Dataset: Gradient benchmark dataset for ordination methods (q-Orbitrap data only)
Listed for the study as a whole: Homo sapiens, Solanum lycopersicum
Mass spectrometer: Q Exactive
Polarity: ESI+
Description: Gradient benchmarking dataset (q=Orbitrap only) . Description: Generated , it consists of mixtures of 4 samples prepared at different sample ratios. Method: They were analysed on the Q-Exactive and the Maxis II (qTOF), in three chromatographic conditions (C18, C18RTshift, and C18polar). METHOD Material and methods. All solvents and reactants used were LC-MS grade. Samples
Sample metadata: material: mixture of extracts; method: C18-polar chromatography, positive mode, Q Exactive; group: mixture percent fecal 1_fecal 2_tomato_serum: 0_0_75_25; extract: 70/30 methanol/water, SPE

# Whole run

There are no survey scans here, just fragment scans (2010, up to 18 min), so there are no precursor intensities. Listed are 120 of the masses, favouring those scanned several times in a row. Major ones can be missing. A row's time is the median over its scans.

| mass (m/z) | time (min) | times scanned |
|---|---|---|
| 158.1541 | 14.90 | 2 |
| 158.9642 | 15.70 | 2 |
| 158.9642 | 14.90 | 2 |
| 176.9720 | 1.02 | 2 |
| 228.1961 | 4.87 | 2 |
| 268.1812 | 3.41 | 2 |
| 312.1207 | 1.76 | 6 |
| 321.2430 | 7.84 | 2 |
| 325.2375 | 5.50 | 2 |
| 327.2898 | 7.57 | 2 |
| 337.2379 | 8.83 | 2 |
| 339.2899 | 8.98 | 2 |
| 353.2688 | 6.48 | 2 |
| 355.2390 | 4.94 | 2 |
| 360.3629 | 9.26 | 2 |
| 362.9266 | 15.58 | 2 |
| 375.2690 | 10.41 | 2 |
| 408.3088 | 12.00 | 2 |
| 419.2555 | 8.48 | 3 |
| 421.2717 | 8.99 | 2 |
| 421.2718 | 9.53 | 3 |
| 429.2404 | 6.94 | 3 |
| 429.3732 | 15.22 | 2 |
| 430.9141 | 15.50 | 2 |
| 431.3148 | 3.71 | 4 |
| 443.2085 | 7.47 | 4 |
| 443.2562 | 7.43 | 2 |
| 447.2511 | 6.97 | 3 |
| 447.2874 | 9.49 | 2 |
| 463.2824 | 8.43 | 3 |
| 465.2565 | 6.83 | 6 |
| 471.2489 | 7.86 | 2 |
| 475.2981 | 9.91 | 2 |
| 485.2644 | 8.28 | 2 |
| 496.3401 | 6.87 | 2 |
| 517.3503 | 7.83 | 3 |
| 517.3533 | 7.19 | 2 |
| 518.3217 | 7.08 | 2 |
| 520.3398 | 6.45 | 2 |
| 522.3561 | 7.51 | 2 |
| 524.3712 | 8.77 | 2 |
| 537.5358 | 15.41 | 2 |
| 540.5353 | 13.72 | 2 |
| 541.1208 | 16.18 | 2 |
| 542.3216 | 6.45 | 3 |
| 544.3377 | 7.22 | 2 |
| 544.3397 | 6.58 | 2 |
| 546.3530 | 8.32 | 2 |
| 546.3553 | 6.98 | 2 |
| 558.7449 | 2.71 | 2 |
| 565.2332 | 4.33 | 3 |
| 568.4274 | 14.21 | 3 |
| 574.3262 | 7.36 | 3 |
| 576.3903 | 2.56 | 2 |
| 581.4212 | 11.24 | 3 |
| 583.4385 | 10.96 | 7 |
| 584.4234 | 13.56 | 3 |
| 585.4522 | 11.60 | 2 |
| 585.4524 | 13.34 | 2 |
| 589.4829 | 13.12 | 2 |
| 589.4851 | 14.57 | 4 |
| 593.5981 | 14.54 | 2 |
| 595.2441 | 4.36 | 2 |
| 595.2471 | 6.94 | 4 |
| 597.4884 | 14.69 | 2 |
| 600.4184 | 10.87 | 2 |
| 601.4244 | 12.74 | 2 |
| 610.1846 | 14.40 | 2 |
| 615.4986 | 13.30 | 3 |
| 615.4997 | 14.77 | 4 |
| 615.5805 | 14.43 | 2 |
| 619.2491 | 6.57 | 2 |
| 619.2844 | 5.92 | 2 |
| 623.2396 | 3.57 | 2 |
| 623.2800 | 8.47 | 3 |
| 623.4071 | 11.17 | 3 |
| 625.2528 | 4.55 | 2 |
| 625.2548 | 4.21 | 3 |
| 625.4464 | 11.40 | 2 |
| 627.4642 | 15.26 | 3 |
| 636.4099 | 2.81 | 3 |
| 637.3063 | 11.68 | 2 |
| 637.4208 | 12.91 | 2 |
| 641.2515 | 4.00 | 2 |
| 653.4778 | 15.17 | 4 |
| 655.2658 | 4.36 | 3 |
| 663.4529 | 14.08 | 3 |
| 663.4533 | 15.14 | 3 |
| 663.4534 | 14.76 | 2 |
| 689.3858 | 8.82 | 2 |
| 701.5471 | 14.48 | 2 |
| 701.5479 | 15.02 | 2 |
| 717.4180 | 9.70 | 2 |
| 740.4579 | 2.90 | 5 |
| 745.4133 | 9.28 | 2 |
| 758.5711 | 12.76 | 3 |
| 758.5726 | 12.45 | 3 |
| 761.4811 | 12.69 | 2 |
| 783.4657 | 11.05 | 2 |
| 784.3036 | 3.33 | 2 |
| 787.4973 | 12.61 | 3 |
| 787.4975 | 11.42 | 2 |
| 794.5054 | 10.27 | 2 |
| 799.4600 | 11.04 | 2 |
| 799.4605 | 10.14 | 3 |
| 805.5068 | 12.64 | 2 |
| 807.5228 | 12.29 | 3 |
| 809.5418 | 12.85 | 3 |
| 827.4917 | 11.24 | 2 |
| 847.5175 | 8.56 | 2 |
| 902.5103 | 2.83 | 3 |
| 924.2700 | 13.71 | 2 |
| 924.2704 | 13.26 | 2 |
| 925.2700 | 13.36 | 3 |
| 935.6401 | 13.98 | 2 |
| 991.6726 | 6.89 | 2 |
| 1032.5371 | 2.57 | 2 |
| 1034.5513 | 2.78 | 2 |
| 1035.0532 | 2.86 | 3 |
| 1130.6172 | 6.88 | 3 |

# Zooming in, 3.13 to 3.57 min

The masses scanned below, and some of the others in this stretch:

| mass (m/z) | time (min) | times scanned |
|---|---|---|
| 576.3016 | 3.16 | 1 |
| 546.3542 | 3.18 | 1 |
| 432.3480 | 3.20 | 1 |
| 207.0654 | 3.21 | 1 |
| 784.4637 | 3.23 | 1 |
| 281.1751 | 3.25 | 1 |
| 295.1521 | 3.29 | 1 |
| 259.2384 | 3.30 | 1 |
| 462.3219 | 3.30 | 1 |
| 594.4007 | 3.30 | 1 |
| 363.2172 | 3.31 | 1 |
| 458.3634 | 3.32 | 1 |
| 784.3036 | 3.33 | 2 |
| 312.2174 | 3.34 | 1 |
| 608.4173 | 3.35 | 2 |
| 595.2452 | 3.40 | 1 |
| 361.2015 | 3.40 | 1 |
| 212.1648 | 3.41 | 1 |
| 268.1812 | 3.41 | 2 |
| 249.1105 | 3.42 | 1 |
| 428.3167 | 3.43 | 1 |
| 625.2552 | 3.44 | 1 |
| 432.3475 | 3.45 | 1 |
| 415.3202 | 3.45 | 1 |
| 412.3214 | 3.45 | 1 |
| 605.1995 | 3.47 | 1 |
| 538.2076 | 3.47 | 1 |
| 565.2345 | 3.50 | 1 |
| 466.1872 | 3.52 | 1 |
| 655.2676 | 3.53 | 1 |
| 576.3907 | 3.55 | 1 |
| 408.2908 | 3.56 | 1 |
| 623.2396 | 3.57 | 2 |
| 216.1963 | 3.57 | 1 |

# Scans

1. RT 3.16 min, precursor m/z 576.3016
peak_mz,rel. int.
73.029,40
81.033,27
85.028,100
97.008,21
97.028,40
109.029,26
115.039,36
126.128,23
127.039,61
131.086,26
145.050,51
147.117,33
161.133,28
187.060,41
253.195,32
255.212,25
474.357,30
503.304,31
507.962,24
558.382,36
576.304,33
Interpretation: Best ion formula, uncertain: C27H46NO12+. Confidence 0.80.
Assigned peaks:
  73.029 = C3H5O2+
  81.033 = C5H5O+
  85.028 = C4H5O2+
  97.028 = C5H5O2+
  109.029 = C6H5O2+
  115.039 = C5H7O3+
  127.039 = C6H7O3+
  131.086 = C10H11+
  145.050 = C6H9O4+
  147.117 = C11H15+
  161.133 = C12H17+
  187.060 = C8H11O5+
  253.195 = C19H25+
  255.212 = C19H27+
  576.304 = C27H46NO12+ (precursor)

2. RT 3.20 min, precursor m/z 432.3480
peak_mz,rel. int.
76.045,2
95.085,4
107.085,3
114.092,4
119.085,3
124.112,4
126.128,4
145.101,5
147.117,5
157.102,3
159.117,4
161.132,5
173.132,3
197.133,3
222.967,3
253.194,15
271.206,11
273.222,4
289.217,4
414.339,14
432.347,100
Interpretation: Likely formula C27H45NO3 ([M+H]+, ion C27H46NO3+). Confidence 0.98. Likely class: Steroids and steroid derivatives.
Structure candidates for C27H45NO3 [M+H]+, most likely first:
  17% CC1CCC2(NC1)OC1CC3C4C(O)CC5CC(O)CCC5(C)C4CCC3(C)C1C2C
  12% CC1CCC2(NC1)OC1CC3C4CCC5CC(O)CCC5(C)C4(O)CCC3(C)C1C2C
  5% 15beta-Hydroxy-sola-dulcidin, CC1CCC2(NC1)OC1C(O)C3C4CCC5CC(O)CCC5(C)C4CCC3(C)C1C2C
  5% CC1CCC2(NC1)OC1CC3C4CC(O)C5CC(O)CCC5(C)C4CCC3(C)C1C2C (in silico)
  61% not listed
Assigned peaks:
  95.085 = C7H11+
  107.085 = C8H11+
  114.092 = C6H12NO+
  119.085 = C9H11+
  124.112 = C8H14N+
  126.128 = C8H16N+
  145.101 = C11H13+
  147.117 = C11H15+
  157.102 = C12H13+
  159.117 = C12H15+
  161.132 = C12H17+
  173.132 = C13H17+
  197.133 = C15H17+
  271.206 = C19H27O+
  273.222 = C19H29O+
  289.217 = C19H29O2+
  432.347 = C27H46NO3+ (precursor)

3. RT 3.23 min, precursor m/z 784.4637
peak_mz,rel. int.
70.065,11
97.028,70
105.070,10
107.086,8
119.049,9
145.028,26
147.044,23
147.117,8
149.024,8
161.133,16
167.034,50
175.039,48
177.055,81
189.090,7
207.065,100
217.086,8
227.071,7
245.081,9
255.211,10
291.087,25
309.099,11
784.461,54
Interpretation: Best ion formula, uncertain: C44H66NO11+. Confidence 0.54.
Assigned peaks:
  70.065 = C4H8N+
  97.028 = C5H5O2+
  105.070 = C8H9+
  107.086 = C8H11+
  119.049 = C8H7O+
  145.028 = C9H5O2+
  147.044 = C9H7O2+
  147.117 = C11H15+
  149.024 = C8H5O3+
  161.133 = C12H17+
  167.034 = C8H7O4+
  175.039 = C10H7O3+
  177.055 = C10H9O3+
  189.090 = C12H13O2+
  207.065 = C11H11O4+
  217.086 = C13H13O3+
  227.071 = C14H11O3+
  245.081 = C14H13O4+
  255.211 = C19H27+
  291.087 = C15H15O6+
  309.099 = C18H15NO4+•
  784.461 = C44H66NO11+ (precursor)

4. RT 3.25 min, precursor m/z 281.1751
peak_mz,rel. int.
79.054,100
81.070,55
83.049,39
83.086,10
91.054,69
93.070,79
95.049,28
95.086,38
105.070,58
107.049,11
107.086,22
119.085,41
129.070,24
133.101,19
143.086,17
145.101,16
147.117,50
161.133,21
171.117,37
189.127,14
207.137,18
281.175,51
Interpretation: Ion formula C16H25O4+; adduct and structure open. Confidence 1.00.
Assigned peaks:
  79.054 = C6H7+
  81.070 = C6H9+
  83.049 = C5H7O+
  83.086 = C6H11+
  91.054 = C7H7+
  93.070 = C7H9+
  95.049 = C6H7O+
  95.086 = C7H11+
  105.070 = C8H9+
  107.049 = C7H7O+
  107.086 = C8H11+
  119.085 = C9H11+
  129.070 = C10H9+
  133.101 = C10H13+
  143.086 = C11H11+
  145.101 = C11H13+
  147.117 = C11H15+
  161.133 = C12H17+
  171.117 = C13H15+
  189.127 = C13H17O+ (loss of C3H8O3)
  207.137 = C13H19O2+ (loss of C3H6O2)
  281.175 = C16H25O4+ (precursor)

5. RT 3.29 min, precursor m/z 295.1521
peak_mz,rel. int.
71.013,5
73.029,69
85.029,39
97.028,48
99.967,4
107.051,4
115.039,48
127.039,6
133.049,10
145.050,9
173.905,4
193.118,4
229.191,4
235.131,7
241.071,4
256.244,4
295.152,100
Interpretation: Best ion formula, uncertain: C14H24NaO5+. Another ion of the same compound would help confirm this. Confidence 0.60.
Assigned peaks:
  71.013 = C3H3O2+
  73.029 = C3H5O2+
  85.029 = C4H5O2+
  97.028 = C5H5O2+
  115.039 = C5H7O3+
  127.039 = C6H7O3+
  133.049 = C5H9O4+
  145.050 = C6H9O4+
  235.131 = C12H20NaO3+ (loss of C2H4O2)
  295.152 = C14H24NaO5+ (precursor)

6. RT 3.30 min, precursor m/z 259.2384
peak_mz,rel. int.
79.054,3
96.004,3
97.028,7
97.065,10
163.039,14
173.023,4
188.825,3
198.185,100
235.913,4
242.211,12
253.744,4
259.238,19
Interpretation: Likely formula C14H30N2O2 ([M+H]+, ion C14H31N2O2+). Confidence 0.75.
Assigned peaks:
  97.028 = C5H5O2+
  97.065 = C6H9O+
  198.185 = C12H24NO+ (loss of C2H7NO)
  242.211 = C14H28NO2+ (loss of NH3)
  259.238 = C14H31N2O2+ (precursor)

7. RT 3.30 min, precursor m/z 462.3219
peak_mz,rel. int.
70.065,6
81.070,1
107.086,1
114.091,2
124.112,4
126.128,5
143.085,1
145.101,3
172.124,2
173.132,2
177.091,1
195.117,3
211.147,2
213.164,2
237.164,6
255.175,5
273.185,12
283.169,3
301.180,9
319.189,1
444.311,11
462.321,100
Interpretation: Ion formula C27H44NO5+; adduct and structure open. Confidence 1.00. Likely class: Steroids and steroid derivatives.
Assigned peaks:
  70.065 = C4H8N+
  81.070 = C6H9+
  107.086 = C8H11+
  114.091 = C6H12NO+
  124.112 = C8H14N+
  126.128 = C8H16N+
  143.085 = C11H11+
  145.101 = C11H13+
  172.124 = C13H16+•
  173.132 = C13H17+
  177.091 = C11H13O2+
  195.117 = C15H15+
  211.147 = C16H19+
  213.164 = C16H21+
  237.164 = C18H21+
  255.175 = C18H23O+
  273.185 = C18H25O2+
  301.180 = C19H25O3+
  319.189 = C19H27O4+
  444.311 = C27H42NO4+ (loss of H2O)
  462.321 = C27H44NO5+ (precursor)

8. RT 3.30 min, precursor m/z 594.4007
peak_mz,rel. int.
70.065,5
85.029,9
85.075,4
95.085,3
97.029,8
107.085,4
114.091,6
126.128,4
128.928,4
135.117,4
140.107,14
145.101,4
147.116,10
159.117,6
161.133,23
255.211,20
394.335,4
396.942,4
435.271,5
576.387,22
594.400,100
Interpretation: Likely formula C33H55NO8 ([M+H]+, ion C33H56NO8+). Confidence 0.74.
Assigned peaks:
  70.065 = C4H8N+
  85.029 = C4H5O2+
  95.085 = C7H11+
  97.029 = C5H5O2+
  107.085 = C8H11+
  114.091 = C6H12NO+
  126.128 = C8H16N+
  135.117 = C10H15+
  140.107 = C8H14NO+
  145.101 = C11H13+
  147.116 = C11H15+
  159.117 = C12H15+
  161.133 = C12H17+
  255.211 = C19H27+
  594.400 = C33H56NO8+ (precursor)

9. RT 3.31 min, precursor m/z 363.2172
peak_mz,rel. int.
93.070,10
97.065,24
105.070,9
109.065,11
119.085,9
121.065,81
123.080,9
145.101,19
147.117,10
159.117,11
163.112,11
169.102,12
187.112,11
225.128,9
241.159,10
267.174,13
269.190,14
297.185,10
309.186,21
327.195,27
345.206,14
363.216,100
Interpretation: Neutral formula C21H30O5 ([M+H]+); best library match Hydrocortisone, SMILES C1CC(O)(C(=O)CO)C2(C)CC(O)C3C(CCC4=CC(=O)CCC43C)C12. Isomers are not excluded. Compound class: Lipids and lipid-like molecules > Steroids and steroid derivatives.
Assigned peaks:
  93.070 = C7H9+
  97.065 = C6H9O+
  105.070 = C8H9+
  109.065 = C7H9O+
  119.085 = C9H11+
  121.065 = C8H9O+
  123.080 = C8H11O+
  145.101 = C11H13+
  147.117 = C11H15+
  159.117 = C12H15+
  163.112 = C11H15O+
  169.102 = C13H13+
  187.112 = C13H15O+
  241.159 = C17H21O+
  267.174 = C19H23O+
  269.190 = C19H25O+ (loss of C2H6O4)
  297.185 = C20H25O2+
  309.186 = C21H25O2+ (loss of 3 H2O)
  327.195 = C21H27O3+ (loss of 2 H2O)
  345.206 = C21H29O4+ (loss of H2O)
  363.216 = C21H31O5+ (precursor)

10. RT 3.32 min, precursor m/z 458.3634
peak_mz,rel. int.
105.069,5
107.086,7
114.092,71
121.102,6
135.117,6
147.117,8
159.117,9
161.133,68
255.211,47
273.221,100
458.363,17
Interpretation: [M+H]+ of C29H47NO3; best candidate, uncertain: CC(=O)N1CC(C)CCC12OC1CC3C4CCC5CC(O)CCC5(C)C4CCC3(C)C1C2C. Confidence 0.54. Likely class: Steroids and steroid derivatives.
Structure candidates for C29H47NO3 [M+H]+, most likely first:
  54% CC(=O)N1CC(C)CCC12OC1CC3C4CCC5CC(O)CCC5(C)C4CCC3(C)C1C2C
  7% CC(=O)NCC(C)CCC1=C(C)C2C(CC3C4CCC5CC(O)CCC5(C)C4CCC32C)O1
  6% CC(=O)OC1CCC2(C)C(CCC3C2CCC2(C)C3CC3OC4(CCC(C)CN4)C(C)C32)C1
  33% not listed
Assigned peaks:
  105.069 = C8H9+
  107.086 = C8H11+
  114.092 = C6H12NO+
  135.117 = C10H15+
  147.117 = C11H15+
  159.117 = C12H15+
  161.133 = C12H17+
  255.211 = C19H27+
  273.221 = C19H29O+
  458.363 = C29H48NO3+ (precursor)

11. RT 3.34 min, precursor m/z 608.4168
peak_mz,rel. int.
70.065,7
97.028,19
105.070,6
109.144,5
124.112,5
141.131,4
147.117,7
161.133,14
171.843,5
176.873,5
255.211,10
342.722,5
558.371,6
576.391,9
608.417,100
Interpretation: Best ion formula, uncertain: C34H58NO8+. Confidence 0.63.
Assigned peaks:
  70.065 = C4H8N+
  97.028 = C5H5O2+
  105.070 = C8H9+
  124.112 = C8H14N+
  147.117 = C11H15+
  161.133 = C12H17+
  255.211 = C19H27+
  576.391 = C33H54NO7+ (loss of CH4O)
  608.417 = C34H58NO8+ (precursor)

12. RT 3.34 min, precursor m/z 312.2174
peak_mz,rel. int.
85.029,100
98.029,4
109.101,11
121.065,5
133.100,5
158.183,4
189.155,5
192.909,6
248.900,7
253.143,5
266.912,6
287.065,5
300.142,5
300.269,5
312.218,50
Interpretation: Best ion formula, uncertain: C17H30NO4+. Confidence 0.63.
Assigned peaks:
  85.029 = C4H5O2+
  109.101 = C8H13+
  121.065 = C8H9O+
  253.143 = C14H21O4+ (loss of C3H9N)
  312.218 = C17H30NO4+ (precursor)

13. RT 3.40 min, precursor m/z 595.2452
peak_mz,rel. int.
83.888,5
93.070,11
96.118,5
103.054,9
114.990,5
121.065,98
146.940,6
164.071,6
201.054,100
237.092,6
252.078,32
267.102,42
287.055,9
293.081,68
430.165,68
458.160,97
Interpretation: Likely formula C35H34N2O7 ([M+H]+, ion C35H35N2O7+). Confidence 0.93. Likely class: Aryltetralin lignans.
Assigned peaks:
  93.070 = C7H9+
  103.054 = C8H7+
  121.065 = C8H9O+
  164.071 = C9H10NO2+
  201.054 = C12H9O3+
  252.078 = C16H12O3+•
  267.102 = C17H15O3+
  287.055 = C15H11O6+
  293.081 = C18H13O4+
  430.165 = C26H24NO5+
  458.160 = C27H24NO6+

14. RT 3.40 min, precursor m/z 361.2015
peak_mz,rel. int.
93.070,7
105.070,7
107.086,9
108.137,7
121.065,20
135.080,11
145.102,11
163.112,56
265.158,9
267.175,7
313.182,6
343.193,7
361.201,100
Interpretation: [M+H]+ of C21H28O5. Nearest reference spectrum Cortisone, C(=O)(CO)C1(O)CCC2C3CCC4=CC(=O)CCC4(C)C3C(=O)CC21C; the fit is partial, so an isomer is as likely. Class: Lipids and lipid-like molecules / Steroids and steroid derivatives.
Assigned peaks:
  93.070 = C7H9+
  105.070 = C8H9+
  107.086 = C8H11+
  121.065 = C8H9O+
  145.102 = C11H13+
  163.112 = C11H15O+
  361.201 = C21H29O5+ (precursor)

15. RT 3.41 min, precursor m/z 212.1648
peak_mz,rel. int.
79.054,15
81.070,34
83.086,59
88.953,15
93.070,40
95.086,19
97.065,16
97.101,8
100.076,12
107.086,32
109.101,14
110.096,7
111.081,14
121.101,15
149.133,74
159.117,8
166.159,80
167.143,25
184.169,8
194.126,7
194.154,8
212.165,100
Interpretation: Ion formula C12H22NO2+; adduct and structure open. Confidence 1.00.
Assigned peaks:
  79.054 = C6H7+
  81.070 = C6H9+
  83.086 = C6H11+
  93.070 = C7H9+
  95.086 = C7H11+
  97.065 = C6H9O+
  97.101 = C7H13+
  100.076 = C5H10NO+
  107.086 = C8H11+
  109.101 = C8H13+
  110.096 = C7H12N+
  111.081 = C7H11O+
  149.133 = C11H17+ (loss of CH5NO2)
  159.117 = C12H15+ (loss of 2 H2O + NH3)
  166.159 = C11H20N+ (loss of CH2O2)
  167.143 = C11H19O+ (loss of CH3NO)
  184.169 = C11H22NO+ (loss of CO)
  194.154 = C12H20NO+ (loss of H2O)
  212.165 = C12H22NO2+ (precursor)

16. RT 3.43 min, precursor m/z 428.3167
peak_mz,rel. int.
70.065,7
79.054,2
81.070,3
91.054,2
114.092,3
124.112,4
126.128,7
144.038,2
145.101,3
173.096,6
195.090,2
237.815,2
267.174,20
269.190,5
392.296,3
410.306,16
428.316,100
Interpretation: Ion formula C27H42NO3+; adduct and structure open. Confidence 1.00. Likely class: Steroids and steroid derivatives.
Assigned peaks:
  70.065 = C4H8N+
  79.054 = C6H7+
  81.070 = C6H9+
  91.054 = C7H7+
  114.092 = C6H12NO+
  124.112 = C8H14N+
  126.128 = C8H16N+
  145.101 = C11H13+
  173.096 = C12H13O+
  195.090 = C10H13NO3+•
  267.174 = C19H23O+
  269.190 = C19H25O+
  410.306 = C27H40NO2+ (loss of H2O)
  428.316 = C27H42NO3+ (precursor)

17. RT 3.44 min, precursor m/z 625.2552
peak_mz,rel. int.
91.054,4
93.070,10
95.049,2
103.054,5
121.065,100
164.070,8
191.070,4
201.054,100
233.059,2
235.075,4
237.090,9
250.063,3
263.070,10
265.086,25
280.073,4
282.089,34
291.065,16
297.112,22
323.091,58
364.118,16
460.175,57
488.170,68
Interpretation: [M+H]+ of C36H36N2O8; a weak lead is Cannabisin D, COc1cc(C2c3cc(O)c(OC)cc3C=C(C(=O)NCCc3ccc(O)cc3)C2C(=O)NCCc2ccc(O)cc2)ccc1O or something close to it. Confidence 0.52.
Structure candidates for C36H36N2O8 [M+H]+, most likely first:
  32% Cannabisin D, COc1cc(C2c3cc(O)c(OC)cc3C=C(C(=O)NCCc3ccc(O)cc3)C2C(=O)NCCc2ccc(O)cc2)ccc1O
  8% COc1cc(C2c3cc(O)c(OC)cc3C(=CC(=O)NCCc3ccc(O)cc3)C2C(=O)NCCc2ccc(O)cc2)ccc1O
  6% Grossamide or its isomer, COc1cc(C2Oc3c(OC)cc(C=CC(=O)NCCc4ccc(O)cc4)cc3C2C(=O)NCCc2ccc(O)cc2)ccc1O
  3% Heliotropamide, COc1cc(C=C2C(=O)N(CCc3ccc(O)cc3)C(c3ccc(O)c(OC)c3)C2C(=O)NCCc2ccc(O)cc2)ccc1O
  3% COc1cc(C=C(C(=O)NCCc2ccc(O)cc2)C(=Cc2ccc(O)c(OC)c2)C(=O)NCCc2ccc(O)cc2)ccc1O
  48% not listed
Assigned peaks:
  91.054 = C7H7+
  93.070 = C7H9+
  103.054 = C8H7+
  121.065 = C8H9O+
  164.070 = C9H10NO2+
  201.054 = C12H9O3+
  237.090 = C16H13O2+
  263.070 = C17H11O3+
  265.086 = C17H13O3+
  282.089 = C17H14O4+•
  291.065 = C18H11O4+
  297.112 = C18H17O4+
  323.091 = C19H15O5+
  364.118 = C21H18NO5+
  460.175 = C27H26NO6+
  488.170 = C28H26NO7+

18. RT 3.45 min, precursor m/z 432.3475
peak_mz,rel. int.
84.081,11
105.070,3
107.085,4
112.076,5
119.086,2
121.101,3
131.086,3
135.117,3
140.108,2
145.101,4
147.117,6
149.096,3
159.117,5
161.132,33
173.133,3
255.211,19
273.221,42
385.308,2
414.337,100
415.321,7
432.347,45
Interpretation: Likely formula C27H45NO3 ([M+H]+, ion C27H46NO3+). Confidence 0.98. Likely class: Steroids and steroid derivatives.
Structure candidates for C27H45NO3 [M+H]+, most likely first:
  10% CC1CNC2(OC3CC4C5CCC6CC(O)CCC6(C)C5CCC4(C)C3C2C)C(O)C1
  90% not listed
Assigned peaks:
  84.081 = C5H10N+
  112.076 = C6H10NO+
  147.117 = C11H15+
  159.117 = C12H15+
  161.132 = C12H17+
  255.211 = C19H27+
  273.221 = C19H29O+
  414.337 = C27H44NO2+ (loss of H2O)
  415.321 = C27H43O3+ (loss of NH3)
  432.347 = C27H46NO3+ (precursor)

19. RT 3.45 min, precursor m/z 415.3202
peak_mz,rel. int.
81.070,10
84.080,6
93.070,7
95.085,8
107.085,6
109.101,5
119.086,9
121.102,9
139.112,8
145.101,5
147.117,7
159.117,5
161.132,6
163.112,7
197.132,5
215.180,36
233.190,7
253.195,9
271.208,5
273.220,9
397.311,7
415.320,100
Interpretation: Appears at about the same time as scan 18, and the two masses fit one molecule, C27H45NO3, as [M+H]+ there and [M+H-NH3]+ here. That would make the ion C27H43O3+.
Assigned peaks:
  81.070 = C6H9+
  93.070 = C7H9+
  95.085 = C7H11+
  107.085 = C8H11+
  109.101 = C8H13+
  119.086 = C9H11+
  139.112 = C9H15O+
  145.101 = C11H13+
  147.117 = C11H15+
  159.117 = C12H15+
  161.132 = C12H17+
  163.112 = C11H15O+
  215.180 = C16H23+
  233.190 = C16H25O+
  253.195 = C19H25+
  397.311 = C27H41O2+ (loss of H2O)
  415.320 = C27H43O3+ (precursor)

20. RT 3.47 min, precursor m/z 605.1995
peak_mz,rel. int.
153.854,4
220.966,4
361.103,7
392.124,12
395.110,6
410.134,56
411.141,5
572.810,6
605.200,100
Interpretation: Likely formula C31H34O11 ([M+Na]+, ion C31H34NaO11+). Confidence 0.94. Likely class: 2-arylbenzofuran flavonoids.
Structure candidates for C31H34O11 [M+Na]+, most likely first:
  18% COc1cc(C(=O)C(CO)Oc2c(OC)cc(C3Oc4c(OC)cc(C=CCO)cc4C3CO)cc2OC)ccc1O (in silico)
  82% not listed
Assigned peaks:
  392.124 = C21H21NaO6+•
  395.110 = C20H20NaO7+
  410.134 = C21H23NaO7+•
  411.141 = C21H24NaO7+
  605.200 = C31H34NaO11+ (precursor)

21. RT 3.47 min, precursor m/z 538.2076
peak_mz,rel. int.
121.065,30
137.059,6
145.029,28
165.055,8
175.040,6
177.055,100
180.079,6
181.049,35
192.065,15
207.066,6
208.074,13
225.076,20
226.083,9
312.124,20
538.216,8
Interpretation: Ion formula C29H32NO9+; adduct and structure open. Confidence 0.99.
Assigned peaks:
  121.065 = C8H9O+
  137.059 = C8H9O2+
  145.029 = C9H5O2+
  165.055 = C9H9O3+
  177.055 = C10H9O3+
  181.049 = C9H9O4+
  192.065 = C10H10NO3+
  207.066 = C11H11O4+
  208.074 = C11H12O4+•
  225.076 = C11H13O5+
  312.124 = C18H18NO4+

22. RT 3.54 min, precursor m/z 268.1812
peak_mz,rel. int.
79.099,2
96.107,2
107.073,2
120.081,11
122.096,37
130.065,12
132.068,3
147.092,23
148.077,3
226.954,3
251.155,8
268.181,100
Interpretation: Likely formula C17H21N3 ([M+H]+, ion C17H22N3+). Confidence 0.98. Likely class: Benzene and substituted derivatives.
Assigned peaks:
  120.081 = C8H10N+
  122.096 = C8H12N+
  130.065 = C9H8N+
  147.092 = C9H11N2+
  251.155 = C17H19N2+ (loss of NH3)
  268.181 = C17H22N3+ (precursor)

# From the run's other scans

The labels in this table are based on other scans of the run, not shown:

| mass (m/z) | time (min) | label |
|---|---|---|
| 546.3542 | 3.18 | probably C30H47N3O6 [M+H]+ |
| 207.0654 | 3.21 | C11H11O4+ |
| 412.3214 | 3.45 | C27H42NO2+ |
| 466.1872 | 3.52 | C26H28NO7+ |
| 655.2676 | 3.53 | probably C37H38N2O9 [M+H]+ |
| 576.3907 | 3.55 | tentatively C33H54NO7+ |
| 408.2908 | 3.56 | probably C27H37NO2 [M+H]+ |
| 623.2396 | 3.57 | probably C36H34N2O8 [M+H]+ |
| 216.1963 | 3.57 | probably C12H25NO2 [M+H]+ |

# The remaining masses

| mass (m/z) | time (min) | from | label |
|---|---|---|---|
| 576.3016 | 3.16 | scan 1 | tentatively C27H46NO12+ |
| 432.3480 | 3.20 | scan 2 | probably C27H45NO3 [M+H]+ |
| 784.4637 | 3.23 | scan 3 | tentatively C44H66NO11+ |
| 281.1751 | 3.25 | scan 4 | C16H25O4+ |
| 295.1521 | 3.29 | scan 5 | tentatively C14H24NaO5+ |
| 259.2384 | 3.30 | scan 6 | probably C14H30N2O2 [M+H]+ |
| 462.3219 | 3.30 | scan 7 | C27H44NO5+ |
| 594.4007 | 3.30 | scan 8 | probably C33H55NO8 [M+H]+ |
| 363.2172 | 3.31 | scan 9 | putatively Hydrocortisone, C21H30O5 [M+H]+ |
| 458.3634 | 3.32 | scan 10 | tentatively CC(=O)N1CC(C)CCC12OC1CC3C4CCC5CC(O)CCC5(C)C4CCC3(C)C1C2C, C29H47NO3 [M+H]+ |
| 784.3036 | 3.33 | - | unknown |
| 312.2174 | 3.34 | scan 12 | tentatively C17H30NO4+ |
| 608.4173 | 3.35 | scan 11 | tentatively C34H58NO8+ |
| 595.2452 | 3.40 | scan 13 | probably C35H34N2O7 [M+H]+ |
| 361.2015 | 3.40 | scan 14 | tentatively Cortisone or an isomer, C21H28O5 [M+H]+ |
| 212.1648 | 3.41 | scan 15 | C12H22NO2+ |
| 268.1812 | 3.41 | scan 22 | probably C17H21N3 [M+H]+ |
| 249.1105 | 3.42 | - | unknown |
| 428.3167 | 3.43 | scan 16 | C27H42NO3+ |
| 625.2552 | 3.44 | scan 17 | tentatively Cannabisin D or an isomer, C36H36N2O8 [M+H]+ |
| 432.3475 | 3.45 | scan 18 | probably C27H45NO3 [M+H]+ |
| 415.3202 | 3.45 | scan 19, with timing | probably [M+H-NH3]+ of the molecule that gives 432.3475 (C27H45NO3) |
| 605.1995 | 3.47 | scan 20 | probably C31H34O11 [M+Na]+ |
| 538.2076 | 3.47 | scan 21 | C29H32NO9+ |
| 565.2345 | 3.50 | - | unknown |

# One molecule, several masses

- At 3.45 min, 2 masses probably come from one molecule, C27H45NO3: 432.3475 [M+H]+ and 415.3202 [M+H-NH3]+.